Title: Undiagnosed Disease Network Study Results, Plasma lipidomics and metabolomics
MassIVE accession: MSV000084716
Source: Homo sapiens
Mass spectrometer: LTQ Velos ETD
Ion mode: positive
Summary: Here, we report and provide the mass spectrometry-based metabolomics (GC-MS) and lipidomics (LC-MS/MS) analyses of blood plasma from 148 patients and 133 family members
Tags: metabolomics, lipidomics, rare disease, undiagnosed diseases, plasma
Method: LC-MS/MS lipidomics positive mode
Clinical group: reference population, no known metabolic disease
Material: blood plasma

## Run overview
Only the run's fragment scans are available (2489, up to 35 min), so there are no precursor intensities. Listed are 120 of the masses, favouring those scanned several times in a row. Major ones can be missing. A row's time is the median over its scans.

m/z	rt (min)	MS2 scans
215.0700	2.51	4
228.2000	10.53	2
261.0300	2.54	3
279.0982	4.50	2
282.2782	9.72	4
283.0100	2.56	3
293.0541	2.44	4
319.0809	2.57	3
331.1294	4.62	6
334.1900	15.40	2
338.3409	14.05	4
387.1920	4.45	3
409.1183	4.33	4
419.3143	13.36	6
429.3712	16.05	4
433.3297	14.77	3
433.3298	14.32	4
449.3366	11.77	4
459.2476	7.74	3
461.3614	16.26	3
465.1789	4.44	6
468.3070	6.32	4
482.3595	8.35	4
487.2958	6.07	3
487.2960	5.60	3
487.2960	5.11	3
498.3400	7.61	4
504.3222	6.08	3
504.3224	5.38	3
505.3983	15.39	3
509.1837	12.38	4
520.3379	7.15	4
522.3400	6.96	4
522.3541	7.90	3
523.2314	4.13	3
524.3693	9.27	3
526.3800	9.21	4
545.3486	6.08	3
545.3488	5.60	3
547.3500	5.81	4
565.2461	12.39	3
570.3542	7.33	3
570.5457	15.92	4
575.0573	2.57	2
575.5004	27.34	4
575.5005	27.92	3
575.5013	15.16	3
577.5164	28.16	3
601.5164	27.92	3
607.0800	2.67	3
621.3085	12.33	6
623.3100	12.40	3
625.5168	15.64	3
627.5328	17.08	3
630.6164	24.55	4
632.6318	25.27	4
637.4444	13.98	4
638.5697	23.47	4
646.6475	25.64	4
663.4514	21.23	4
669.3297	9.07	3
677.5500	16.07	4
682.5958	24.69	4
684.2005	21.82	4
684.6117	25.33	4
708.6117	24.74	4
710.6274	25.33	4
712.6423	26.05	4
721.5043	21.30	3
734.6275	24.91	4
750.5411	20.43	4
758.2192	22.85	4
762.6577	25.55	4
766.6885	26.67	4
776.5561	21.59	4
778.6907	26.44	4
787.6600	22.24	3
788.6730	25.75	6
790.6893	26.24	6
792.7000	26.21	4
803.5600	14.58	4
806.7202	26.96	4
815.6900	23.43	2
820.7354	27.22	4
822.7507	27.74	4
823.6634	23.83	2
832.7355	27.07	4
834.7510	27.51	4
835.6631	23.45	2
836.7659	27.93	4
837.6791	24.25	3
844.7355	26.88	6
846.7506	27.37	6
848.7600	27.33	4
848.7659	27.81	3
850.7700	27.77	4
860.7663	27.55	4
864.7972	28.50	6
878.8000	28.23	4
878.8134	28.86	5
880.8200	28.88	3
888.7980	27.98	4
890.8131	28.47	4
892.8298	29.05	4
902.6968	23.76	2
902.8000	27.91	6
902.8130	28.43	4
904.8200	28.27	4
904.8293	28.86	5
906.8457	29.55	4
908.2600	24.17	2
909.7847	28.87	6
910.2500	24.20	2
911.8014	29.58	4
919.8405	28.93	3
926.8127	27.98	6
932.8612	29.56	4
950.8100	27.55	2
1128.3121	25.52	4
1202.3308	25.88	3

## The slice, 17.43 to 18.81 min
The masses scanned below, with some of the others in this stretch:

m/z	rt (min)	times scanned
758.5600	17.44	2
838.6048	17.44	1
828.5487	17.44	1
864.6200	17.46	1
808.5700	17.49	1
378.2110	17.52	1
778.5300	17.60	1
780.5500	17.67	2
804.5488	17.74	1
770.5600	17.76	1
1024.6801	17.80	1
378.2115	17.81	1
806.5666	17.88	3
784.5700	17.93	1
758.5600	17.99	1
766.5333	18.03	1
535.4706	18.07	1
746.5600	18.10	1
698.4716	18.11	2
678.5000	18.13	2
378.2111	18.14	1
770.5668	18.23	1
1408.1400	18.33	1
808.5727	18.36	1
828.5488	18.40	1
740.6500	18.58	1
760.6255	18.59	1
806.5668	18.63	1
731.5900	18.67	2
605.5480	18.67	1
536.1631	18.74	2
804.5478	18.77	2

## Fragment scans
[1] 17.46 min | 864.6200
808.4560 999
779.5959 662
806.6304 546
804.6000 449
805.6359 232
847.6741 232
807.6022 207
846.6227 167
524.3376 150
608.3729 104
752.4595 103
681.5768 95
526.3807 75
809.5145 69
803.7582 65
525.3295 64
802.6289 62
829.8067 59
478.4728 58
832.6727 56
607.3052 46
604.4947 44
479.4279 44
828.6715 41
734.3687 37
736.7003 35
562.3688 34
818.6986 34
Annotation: Tentative composition C46H90NO11S+. A better scan would help confirm this.

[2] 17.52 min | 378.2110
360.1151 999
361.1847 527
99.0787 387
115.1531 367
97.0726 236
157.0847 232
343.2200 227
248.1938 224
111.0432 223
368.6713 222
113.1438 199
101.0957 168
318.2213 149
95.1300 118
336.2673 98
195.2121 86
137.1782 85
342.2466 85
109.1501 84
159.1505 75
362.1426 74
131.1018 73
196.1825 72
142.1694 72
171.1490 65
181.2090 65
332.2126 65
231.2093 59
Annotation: Tentative composition C17H32NO8+. A better scan would help confirm this.

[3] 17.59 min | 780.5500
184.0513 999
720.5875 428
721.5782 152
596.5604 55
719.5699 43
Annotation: C44H79NO8P+; most likely C44H78NO8P as [M+H]+. No structure assigned. Estimated probability 0.85. Likely class: Glycerophospholipids.
Peak formulas, by exact mass:
  m/z 596.5604 C37H74NO4+ (loss of C7H5O4P)

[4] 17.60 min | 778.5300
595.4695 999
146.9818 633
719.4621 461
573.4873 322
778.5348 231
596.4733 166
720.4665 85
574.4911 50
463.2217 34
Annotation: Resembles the [M+Na]+ spectrum of PC 34:1 (m/z 782.5670); the precursor differs by -H4. Likely C42H78NO8P, observed as [M+Na]+. Probably four fewer hydrogens (two more double bonds or rings); the site is not known.
Peak formulas, by exact mass:
  m/z 146.9818 C2H5NaO4P+
  m/z 573.4873 C37H65O4+
  m/z 719.4621 C39H69NaO8P+ (loss of C3H9N)
  m/z 778.5348 C42H78NNaO8P+ precursor

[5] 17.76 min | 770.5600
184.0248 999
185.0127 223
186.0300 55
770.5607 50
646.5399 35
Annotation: Tentative composition C43H79NO8P+. The selected precursor is its M+2 isotope peak.

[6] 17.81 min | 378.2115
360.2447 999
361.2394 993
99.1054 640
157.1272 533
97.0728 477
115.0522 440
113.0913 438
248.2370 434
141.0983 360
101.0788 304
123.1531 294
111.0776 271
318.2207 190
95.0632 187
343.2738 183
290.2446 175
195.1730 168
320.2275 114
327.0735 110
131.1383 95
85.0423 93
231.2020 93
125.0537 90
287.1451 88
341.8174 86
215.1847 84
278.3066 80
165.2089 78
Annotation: Tentative composition C17H32NO8+. A better scan would help confirm this.

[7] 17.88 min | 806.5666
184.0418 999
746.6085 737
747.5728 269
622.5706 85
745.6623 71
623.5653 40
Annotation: Tentative composition C46H81NO8P+. Much of the strong signal is not assigned to this ion.

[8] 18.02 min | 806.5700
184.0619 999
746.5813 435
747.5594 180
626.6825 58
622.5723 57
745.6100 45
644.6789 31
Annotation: Tentative composition C46H81NO8P+.

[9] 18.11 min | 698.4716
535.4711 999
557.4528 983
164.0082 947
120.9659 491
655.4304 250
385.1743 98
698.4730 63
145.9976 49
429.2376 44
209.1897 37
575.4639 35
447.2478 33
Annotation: C36H70NNaO8P+; most likely C36H70NO8P as [M+Na]+. No structure assigned. Estimated probability 0.99. Likely class: Glycerophospholipids.
Peak formulas, by exact mass:
  m/z 145.9976 C2H6NNaO3P+
  m/z 164.0082 C2H8NNaO4P+
  m/z 385.1743 C17H31NaO6P+
  m/z 535.4711 C34H63O4+ (loss of C2H7NNaO4P)
  m/z 557.4528 C34H62NaO4+ (loss of C2H8NO4P)
  m/z 655.4304 C34H65NaO8P+ (loss of C2H5N)
  m/z 698.4730 C36H70NNaO8P+ precursor

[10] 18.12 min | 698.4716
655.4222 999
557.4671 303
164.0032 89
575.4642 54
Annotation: Ion formula C36H70NNaO8P+; adduct and structure open. A better scan would help confirm this.

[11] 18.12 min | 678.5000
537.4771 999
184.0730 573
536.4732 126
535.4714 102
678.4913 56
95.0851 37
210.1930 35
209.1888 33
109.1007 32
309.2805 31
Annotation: Likely inorganic or metal-containing ion. A better scan would help confirm this. Estimated probability 0.78.

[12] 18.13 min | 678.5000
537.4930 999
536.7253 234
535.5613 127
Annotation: Likely inorganic or metal-containing ion. A better scan would help confirm this. Estimated probability 0.77.

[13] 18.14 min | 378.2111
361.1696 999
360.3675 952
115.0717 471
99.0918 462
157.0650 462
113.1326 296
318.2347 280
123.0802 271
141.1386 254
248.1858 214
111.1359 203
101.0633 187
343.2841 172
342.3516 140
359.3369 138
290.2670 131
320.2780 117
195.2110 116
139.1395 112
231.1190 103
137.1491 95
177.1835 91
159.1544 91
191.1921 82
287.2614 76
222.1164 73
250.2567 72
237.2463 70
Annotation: Small ions: 141.1386 C8H17N2+, 123.0802 C8H11O+, 113.1326 C8H17+, 99.0918 C5H11N2+.

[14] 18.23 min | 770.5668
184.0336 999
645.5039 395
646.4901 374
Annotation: Tentative composition C43H81NO8P+.

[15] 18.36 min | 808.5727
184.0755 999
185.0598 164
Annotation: Probably PC 38:6, C46H80NO8P, as [M+H]+. The selected precursor is its M+2 isotope peak. Estimated probability 0.72.

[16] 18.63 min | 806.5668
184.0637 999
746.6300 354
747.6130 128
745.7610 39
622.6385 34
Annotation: Tentative composition C46H81NO8P+. Estimated probability 0.68. Likely class: Glycerophospholipids.

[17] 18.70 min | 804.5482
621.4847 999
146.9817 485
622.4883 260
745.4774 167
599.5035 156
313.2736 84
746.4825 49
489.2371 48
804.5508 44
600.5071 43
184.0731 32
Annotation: C44H80NNaO8P+; most likely C44H80NO8P as [M+Na]+. No structure assigned. Estimated probability 0.94. Likely class: Glycerophospholipids.
Peak formulas, by exact mass:
  m/z 146.9817 C2H5NaO4P+
  m/z 313.2736 C19H37O3+
  m/z 489.2371 C25H39NaO6P+
  m/z 599.5035 C39H67O4+
  m/z 745.4774 C41H71NaO8P+ (loss of C3H9N)
  m/z 804.5508 C44H80NNaO8P+ precursor

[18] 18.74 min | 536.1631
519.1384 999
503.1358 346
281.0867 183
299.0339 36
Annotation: Likely siloxane background ion. A better scan would help confirm this. Estimated probability 0.93.

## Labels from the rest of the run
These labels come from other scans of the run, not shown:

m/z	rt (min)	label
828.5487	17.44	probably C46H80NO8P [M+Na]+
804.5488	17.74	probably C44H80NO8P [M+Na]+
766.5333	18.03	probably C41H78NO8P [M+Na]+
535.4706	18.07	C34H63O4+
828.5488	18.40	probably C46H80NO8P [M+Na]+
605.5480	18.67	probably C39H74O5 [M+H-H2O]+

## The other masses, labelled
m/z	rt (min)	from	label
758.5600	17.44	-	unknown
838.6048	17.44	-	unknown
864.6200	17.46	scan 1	tentatively C46H90NO11S+
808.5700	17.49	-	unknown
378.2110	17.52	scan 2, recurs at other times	tentatively C17H32NO8+ (perhaps background, or a peak's tail)
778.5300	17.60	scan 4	probably C42H78NO8P [M+Na]+
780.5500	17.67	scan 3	probably C44H78NO8P [M+H]+
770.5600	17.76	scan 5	perhaps an isotope peak of C43H79NO8P+
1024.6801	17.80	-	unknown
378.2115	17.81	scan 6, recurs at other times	tentatively C17H32NO8+ (perhaps background, or a peak's tail)
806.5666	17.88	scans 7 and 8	tentatively C46H81NO8P+ (the spectrum may be mixed)
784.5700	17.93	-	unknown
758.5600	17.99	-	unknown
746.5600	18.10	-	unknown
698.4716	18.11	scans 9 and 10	probably C36H70NO8P [M+Na]+
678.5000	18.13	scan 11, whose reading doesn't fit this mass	unknown
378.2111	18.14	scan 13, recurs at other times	unknown (perhaps background, or a peak's tail)
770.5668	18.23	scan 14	tentatively C43H81NO8P+
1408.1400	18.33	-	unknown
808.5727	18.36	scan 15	perhaps an isotope peak of C46H81NO8P+
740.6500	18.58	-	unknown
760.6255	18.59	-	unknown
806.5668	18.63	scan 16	tentatively C46H81NO8P+
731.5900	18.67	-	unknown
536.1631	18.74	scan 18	probably a siloxane background ion
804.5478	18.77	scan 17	probably C44H80NO8P [M+Na]+